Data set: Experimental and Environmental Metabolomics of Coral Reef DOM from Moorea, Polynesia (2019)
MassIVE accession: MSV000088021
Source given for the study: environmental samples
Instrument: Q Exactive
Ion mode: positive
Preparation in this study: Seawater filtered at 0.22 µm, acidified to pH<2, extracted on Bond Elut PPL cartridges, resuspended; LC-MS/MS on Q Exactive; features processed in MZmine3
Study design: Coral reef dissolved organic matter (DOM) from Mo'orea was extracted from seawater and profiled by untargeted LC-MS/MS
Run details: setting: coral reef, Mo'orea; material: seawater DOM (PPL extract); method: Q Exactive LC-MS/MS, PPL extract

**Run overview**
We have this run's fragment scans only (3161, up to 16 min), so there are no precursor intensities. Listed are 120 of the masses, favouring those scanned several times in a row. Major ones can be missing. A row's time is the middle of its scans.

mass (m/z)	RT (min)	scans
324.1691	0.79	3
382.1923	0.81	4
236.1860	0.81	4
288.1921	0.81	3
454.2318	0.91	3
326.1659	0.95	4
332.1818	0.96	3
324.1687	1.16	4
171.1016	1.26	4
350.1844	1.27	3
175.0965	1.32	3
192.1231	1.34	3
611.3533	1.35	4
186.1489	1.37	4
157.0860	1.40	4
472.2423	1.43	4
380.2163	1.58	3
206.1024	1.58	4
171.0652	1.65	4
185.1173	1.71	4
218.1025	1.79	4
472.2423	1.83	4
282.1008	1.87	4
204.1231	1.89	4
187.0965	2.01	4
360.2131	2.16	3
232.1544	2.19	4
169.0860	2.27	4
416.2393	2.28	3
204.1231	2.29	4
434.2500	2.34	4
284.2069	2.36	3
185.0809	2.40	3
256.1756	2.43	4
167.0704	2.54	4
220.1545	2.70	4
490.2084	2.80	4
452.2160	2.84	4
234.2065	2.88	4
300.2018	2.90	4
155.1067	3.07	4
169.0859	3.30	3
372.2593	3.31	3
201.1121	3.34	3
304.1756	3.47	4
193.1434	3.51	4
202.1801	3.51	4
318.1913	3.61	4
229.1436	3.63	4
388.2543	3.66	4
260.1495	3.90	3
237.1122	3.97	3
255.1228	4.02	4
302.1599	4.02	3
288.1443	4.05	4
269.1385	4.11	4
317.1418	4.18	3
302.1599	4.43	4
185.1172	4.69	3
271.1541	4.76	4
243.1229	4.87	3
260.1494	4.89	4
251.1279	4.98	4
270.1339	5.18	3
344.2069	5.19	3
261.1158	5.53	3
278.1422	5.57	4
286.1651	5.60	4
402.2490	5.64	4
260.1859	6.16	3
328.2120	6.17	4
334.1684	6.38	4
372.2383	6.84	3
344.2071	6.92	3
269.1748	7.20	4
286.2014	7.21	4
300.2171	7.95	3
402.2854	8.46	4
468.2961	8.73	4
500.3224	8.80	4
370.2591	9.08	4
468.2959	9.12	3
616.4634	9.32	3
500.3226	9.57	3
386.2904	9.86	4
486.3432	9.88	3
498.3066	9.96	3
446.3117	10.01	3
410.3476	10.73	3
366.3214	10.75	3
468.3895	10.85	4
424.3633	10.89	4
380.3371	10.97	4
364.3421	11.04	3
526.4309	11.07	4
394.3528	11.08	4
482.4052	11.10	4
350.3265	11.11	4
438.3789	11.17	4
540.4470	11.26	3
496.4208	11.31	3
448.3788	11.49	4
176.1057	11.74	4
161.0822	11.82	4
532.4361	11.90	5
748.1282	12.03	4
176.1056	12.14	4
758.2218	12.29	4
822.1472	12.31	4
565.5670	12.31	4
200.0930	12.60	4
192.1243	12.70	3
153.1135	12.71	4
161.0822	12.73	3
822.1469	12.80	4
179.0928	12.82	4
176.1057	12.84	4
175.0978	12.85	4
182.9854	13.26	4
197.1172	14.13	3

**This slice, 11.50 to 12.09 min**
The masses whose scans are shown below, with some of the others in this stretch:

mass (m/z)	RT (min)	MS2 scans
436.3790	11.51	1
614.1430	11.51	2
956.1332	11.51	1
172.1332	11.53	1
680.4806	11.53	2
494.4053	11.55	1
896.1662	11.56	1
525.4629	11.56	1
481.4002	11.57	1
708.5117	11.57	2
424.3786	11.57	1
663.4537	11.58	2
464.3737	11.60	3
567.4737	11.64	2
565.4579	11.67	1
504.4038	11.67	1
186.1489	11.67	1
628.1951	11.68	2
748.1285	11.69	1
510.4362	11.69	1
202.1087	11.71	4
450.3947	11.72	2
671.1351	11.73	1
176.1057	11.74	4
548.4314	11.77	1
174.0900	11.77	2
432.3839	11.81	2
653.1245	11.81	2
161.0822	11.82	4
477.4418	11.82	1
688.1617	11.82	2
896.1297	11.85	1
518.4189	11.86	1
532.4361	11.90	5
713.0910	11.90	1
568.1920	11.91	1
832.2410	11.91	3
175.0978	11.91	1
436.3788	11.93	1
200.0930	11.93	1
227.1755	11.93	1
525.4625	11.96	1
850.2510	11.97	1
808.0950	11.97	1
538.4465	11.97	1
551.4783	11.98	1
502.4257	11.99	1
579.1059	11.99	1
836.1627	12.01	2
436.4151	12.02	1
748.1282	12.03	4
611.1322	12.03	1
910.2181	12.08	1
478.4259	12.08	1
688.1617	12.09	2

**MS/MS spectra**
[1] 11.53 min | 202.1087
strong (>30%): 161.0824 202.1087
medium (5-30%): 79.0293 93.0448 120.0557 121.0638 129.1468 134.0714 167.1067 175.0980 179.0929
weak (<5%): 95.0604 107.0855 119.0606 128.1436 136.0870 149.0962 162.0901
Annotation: Ion formula C10H12N5+; adduct and structure open.
Annotated peaks:
- 202.1087 C10H12N5+ precursor
- 175.0980 C9H11N4+
- 161.0824 C8H9N4+
- 134.0714 C7H8N3+
- 120.0557 C6H6N3+
- 93.0448 C5H5N2+
- 79.0293 C4H3N2+

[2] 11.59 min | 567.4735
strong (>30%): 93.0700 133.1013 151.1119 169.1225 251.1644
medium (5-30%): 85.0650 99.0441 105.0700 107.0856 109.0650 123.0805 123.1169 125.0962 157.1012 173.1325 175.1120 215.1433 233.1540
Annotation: Fragments with one fitting formula: 173.1325 C13H17+, 169.1225 C10H17O2+, 157.1012 C12H13+, 151.1119 C10H15O+, 125.0962 C8H13O+, 123.1169 C9H15+, 109.0650 C7H9O+, 107.0856 C8H11+, 105.0700 C8H9+, 99.0441 C5H7O2+, 93.0700 C7H9+, 85.0650 C5H9O+. No confident formula. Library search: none.

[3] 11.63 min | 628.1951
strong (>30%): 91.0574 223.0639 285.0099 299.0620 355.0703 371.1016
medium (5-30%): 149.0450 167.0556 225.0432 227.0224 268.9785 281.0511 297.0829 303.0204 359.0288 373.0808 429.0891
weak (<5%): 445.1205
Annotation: Reads as siloxane background ion.

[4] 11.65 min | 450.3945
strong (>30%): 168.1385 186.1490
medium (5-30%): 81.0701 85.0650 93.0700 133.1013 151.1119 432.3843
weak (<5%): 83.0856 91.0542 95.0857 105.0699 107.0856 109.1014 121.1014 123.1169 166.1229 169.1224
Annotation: Ion formula C28H52NO3+; adduct and structure open.
Annotated peaks:
- 432.3843 C28H50NO2+
- 186.1490 C10H20NO2+
- 168.1385 C10H18NO+
- 151.1119 C10H15O+
- 123.1169 C9H15+
- 107.0856 C8H11+
- 93.0700 C7H9+
- 85.0650 C5H9O+
- 81.0701 C6H9+

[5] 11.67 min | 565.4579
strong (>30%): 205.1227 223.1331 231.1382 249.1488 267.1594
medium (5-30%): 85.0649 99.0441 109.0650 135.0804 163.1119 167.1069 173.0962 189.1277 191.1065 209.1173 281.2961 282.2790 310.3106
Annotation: Tentative composition C33H61N2O5+.
Annotated peaks:
- 310.3106 C20H40NO+
- 282.2790 C18H36NO+
- 281.2961 C18H37N2+
- 267.1594 C15H23O4+
- 249.1488 C15H21O3+
- 231.1382 C15H19O2+
- 223.1331 C13H19O3+
- 209.1173 C12H17O3+
- 205.1227 C13H17O2+
- 191.1065 C12H15O2+
- 189.1277 C13H17O+
- 173.0962 C12H13O+
- 167.1069 C10H15O2+
- 163.1119 C11H15O+
- 109.0650 C7H9O+
- 99.0441 C5H7O2+
- 85.0649 C5H9O+

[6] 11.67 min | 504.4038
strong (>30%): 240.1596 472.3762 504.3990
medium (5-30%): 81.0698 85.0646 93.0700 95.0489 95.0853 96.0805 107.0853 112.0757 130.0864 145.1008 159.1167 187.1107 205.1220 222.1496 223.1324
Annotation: Fragments with one fitting formula: 159.1167 C12H15+, 130.0864 C6H12NO2+, 112.0757 C6H10NO+, 107.0853 C8H11+, 96.0805 C6H10N+, 95.0853 C7H11+, 95.0489 C6H7O+, 93.0700 C7H9+, 85.0646 C5H9O+, 81.0698 C6H9+. No confident formula. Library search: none.

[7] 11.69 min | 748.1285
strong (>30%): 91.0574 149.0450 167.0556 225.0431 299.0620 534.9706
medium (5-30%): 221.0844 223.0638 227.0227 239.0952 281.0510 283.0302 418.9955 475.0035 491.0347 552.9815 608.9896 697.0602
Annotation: Reads as siloxane background ion.

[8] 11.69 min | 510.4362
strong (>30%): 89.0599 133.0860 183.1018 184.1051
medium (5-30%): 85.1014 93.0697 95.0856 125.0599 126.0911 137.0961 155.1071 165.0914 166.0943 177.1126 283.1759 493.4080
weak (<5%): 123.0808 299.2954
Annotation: [M+NH4]+ of C27H56O7; a weak lead is CCCCCCCCCCCCCCCOCCOCCOCCOCCOCCOCCO or something close to it.
Annotated peaks:
- 283.1759 C12H27O7+
- 183.1018 C10H15O3+
- 165.0914 C10H13O2+
- 155.1071 C9H15O2+
- 137.0961 C9H13O+
- 125.0599 C7H9O2+
- 95.0856 C7H11+
- 93.0697 C7H9+
- 85.1014 C6H13+
Chance of each structure for C27H56O7 [M+NH4]+:
- CCCCCCCCCCCCCCCOCCOCCOCCOCCOCCOCCO: 22%
- not listed: 78%

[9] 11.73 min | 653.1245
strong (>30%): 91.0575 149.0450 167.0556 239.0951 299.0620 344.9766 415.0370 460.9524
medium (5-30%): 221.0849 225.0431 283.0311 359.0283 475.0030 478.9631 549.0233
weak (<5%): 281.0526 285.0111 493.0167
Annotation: Reads as siloxane background ion.

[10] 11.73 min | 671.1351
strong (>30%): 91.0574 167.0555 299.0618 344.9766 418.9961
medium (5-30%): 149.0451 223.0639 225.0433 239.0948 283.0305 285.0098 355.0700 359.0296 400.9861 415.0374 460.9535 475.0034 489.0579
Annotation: Reads as siloxane background ion.

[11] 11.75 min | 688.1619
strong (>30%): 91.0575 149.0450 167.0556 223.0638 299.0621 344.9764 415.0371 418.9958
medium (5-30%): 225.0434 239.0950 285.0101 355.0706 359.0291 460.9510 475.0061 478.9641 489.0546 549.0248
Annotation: Reads as siloxane background ion.

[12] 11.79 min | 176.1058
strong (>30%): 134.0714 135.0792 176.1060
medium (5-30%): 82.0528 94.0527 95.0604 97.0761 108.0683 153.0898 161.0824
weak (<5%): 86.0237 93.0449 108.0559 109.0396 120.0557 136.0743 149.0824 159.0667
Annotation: Fragments with one fitting formula: 161.0824 C8H9N4+, 134.0714 C7H8N3+. No confident formula. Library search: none.

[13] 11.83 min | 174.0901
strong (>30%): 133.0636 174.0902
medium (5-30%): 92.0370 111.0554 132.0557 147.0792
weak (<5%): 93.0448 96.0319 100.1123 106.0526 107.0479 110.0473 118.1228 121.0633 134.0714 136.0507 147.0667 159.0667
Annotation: Mass differences fit HCN to 147.0792. Fragments with one fitting formula: 134.0714 C7H8N3+, 132.0557 C7H6N3+, 100.1123 C6H14N+. No confident formula. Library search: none.

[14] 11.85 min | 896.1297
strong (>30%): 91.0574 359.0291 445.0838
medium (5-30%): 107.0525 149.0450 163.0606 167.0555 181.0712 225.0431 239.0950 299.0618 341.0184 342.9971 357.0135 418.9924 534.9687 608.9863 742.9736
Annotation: Fragments with one fitting formula: 163.0606 C6H11O5+, 149.0450 C5H9O5+. No confident formula. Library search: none.

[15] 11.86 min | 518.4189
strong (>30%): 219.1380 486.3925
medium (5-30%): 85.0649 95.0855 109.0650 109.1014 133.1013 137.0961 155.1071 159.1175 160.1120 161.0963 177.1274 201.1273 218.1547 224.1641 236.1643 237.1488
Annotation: Reads as siloxane background ion. This scan alone may not settle the call.

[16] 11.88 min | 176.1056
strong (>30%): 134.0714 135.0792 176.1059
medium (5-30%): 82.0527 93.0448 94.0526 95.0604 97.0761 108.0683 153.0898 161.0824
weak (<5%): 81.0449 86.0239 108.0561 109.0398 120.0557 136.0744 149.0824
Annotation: Fragments with one fitting formula: 161.0824 C8H9N4+, 134.0714 C7H8N3+. No confident formula. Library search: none.

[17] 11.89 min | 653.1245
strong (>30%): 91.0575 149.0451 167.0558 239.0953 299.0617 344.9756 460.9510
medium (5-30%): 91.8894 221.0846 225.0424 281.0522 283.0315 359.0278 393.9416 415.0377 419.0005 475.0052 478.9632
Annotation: Reads as siloxane background ion.

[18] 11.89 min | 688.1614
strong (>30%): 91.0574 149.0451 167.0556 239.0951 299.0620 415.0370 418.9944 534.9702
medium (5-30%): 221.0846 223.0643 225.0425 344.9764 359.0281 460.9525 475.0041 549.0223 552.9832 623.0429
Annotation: Reads as siloxane background ion.

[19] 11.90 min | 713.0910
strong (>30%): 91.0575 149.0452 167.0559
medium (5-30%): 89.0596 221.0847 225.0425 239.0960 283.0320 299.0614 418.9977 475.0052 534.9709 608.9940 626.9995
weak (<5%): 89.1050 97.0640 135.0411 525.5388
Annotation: Reads as siloxane background ion.

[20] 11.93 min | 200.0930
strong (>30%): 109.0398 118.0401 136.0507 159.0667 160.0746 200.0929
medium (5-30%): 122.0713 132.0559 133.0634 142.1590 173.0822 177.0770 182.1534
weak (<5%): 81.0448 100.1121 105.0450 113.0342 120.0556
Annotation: Ion formula C10H10N5+; adduct and structure open.
Annotated peaks:
- 200.0929 C10H10N5+ precursor
- 173.0822 C9H9N4+
- 160.0746 C8H8N4+•
- 159.0667 C8H7N4+
- 133.0634 C7H7N3+•
- 132.0559 C7H6N3+
- 122.0713 C6H8N3+
- 118.0401 C6H4N3+

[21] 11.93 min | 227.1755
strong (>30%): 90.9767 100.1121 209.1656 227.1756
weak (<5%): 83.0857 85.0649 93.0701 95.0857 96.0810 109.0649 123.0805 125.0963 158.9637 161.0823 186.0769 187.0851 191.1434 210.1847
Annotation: [M+H]+ of C12H22N2O2; best candidate, uncertain: 1,8-diazacyclotetradecane-2,7-dione, O=C1CCCCC(=O)NCCCCCCN1.
Annotated peaks:
- 227.1756 C12H23N2O2+ precursor
- 209.1656 C12H21N2O+
- 100.1121 C6H14N+
- 83.0857 C6H11+
Chance of each structure for C12H22N2O2 [M+H]+:
- 1,8-diazacyclotetradecane-2,7-dione, O=C1CCCCC(=O)NCCCCCCN1: 63%
- not listed: 37%

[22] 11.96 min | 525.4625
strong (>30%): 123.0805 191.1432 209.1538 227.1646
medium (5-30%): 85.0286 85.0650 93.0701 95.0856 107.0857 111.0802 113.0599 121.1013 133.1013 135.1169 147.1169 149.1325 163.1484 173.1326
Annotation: Tentative composition C31H61N2O4+. This ion alone may not settle the call.
Annotated peaks:
- 227.1646 C13H23O3+
- 209.1538 C13H21O2+
- 191.1432 C13H19O+
- 173.1326 C13H17+
- 163.1484 C12H19+
- 149.1325 C11H17+
- 147.1169 C11H15+
- 135.1169 C10H15+
- 113.0599 C6H9O2+
- 111.0802 C7H11O+
- 107.0857 C8H11+
- 95.0856 C7H11+
- 93.0701 C7H9+
- 85.0650 C5H9O+
- 85.0286 C4H5O2+

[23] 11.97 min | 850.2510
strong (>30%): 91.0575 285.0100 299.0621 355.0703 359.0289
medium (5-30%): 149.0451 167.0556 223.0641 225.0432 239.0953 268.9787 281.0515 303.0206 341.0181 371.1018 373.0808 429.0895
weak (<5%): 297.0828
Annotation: Reads as siloxane background ion.

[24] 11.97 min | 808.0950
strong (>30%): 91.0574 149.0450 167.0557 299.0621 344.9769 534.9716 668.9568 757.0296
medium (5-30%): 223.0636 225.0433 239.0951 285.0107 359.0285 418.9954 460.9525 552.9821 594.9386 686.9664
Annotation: Reads as siloxane background ion.

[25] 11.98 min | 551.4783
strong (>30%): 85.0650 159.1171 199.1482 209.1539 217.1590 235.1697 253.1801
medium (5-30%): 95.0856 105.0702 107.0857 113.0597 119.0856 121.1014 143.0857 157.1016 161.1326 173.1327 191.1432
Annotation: Fragments with one fitting formula: 173.1327 C13H17+, 161.1326 C12H17+, 159.1171 C12H15+, 157.1016 C12H13+, 143.0857 C11H11+, 119.0856 C9H11+, 113.0597 C6H9O2+, 107.0857 C8H11+, 105.0702 C8H9+, 95.0856 C7H11+, 85.0650 C5H9O+. No confident formula. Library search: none.

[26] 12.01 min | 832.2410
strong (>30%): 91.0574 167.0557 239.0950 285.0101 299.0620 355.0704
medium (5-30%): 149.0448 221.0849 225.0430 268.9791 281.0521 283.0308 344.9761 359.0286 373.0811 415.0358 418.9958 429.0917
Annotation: Reads as siloxane background ion.

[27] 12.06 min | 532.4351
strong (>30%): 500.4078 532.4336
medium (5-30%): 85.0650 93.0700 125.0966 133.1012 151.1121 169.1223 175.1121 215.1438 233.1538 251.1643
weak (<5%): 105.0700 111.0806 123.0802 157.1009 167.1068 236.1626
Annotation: C33H58NO4+; most likely C33H54O4 as [M+NH4]+. No structure assigned. This scan alone may not settle the call.
Annotated peaks:
- 532.4336 C33H58NO4+ precursor
- 251.1643 C15H23O3+
- 233.1538 C15H21O2+
- 215.1438 C15H19O+
- 175.1121 C12H15O+
- 169.1223 C10H17O2+
- 167.1068 C10H15O2+
- 157.1009 C12H13+
- 151.1121 C10H15O+
- 125.0966 C8H13O+
- 111.0806 C7H11O+
- 105.0700 C8H9+
- 93.0700 C7H9+
- 85.0650 C5H9O+

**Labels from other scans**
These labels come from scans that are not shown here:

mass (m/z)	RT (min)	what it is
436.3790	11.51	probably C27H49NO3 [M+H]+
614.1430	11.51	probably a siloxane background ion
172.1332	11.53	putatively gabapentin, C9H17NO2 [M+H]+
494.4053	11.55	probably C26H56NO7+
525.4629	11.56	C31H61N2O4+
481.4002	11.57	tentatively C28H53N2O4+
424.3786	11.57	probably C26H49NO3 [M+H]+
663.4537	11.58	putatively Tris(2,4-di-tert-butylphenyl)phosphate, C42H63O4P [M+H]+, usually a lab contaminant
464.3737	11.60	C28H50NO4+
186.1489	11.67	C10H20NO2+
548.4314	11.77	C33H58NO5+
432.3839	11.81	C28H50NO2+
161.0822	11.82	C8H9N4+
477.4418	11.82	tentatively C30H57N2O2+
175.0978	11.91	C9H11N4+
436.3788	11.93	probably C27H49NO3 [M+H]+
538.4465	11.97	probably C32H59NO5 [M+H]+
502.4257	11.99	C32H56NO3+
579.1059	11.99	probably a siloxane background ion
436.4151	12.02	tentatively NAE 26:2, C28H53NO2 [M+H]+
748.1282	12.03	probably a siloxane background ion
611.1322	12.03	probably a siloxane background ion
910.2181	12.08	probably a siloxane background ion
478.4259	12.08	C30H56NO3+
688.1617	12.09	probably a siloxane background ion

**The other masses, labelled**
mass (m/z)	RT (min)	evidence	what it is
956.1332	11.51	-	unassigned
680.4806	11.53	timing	probably [M+NH4]+ of the molecule that gives 663.4537 (putatively Tris(2,4-di-tert-butylphenyl)phosphate), usually a lab contaminant
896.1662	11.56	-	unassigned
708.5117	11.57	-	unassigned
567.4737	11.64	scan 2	unassigned
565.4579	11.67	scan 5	tentatively C33H61N2O5+
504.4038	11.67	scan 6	unassigned
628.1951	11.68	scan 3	probably a siloxane background ion
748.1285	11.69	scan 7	probably a siloxane background ion
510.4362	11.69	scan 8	tentatively CCCCCCCCCCCCCCCOCCOCCOCCOCCOCCOCCO or an isomer, C27H56O7 [M+NH4]+, usually a lab contaminant
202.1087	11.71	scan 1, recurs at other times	C10H12N5+ (perhaps background, or a peak's tail)
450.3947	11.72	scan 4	C28H52NO3+
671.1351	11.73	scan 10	probably a siloxane background ion
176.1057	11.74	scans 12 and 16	unassigned
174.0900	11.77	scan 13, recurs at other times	unassigned (perhaps background, or a peak's tail)
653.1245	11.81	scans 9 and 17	probably a siloxane background ion
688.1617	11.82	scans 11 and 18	probably a siloxane background ion
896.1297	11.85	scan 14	unassigned
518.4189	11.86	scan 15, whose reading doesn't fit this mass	unassigned
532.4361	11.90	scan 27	probably C33H54O4 [M+NH4]+
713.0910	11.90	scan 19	probably a siloxane background ion
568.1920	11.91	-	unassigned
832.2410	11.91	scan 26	probably a siloxane background ion
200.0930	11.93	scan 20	C10H10N5+
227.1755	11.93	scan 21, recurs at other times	tentatively 1,8-diazacyclotetradecane-2,7-dione, C12H22N2O2 [M+H]+, usually a lab contaminant (perhaps background, or a peak's tail)
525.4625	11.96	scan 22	tentatively C31H61N2O4+
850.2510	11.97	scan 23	probably a siloxane background ion
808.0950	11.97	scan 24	probably a siloxane background ion
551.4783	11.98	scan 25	unassigned
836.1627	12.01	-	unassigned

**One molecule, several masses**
- At 11.58 min, 2 masses probably come from one molecule, putatively Tris(2,4-di-tert-butylphenyl)phosphate (C42H63O4P), usually a lab contaminant: 663.4537 [M+H]+ and 680.4806 [M+NH4]+.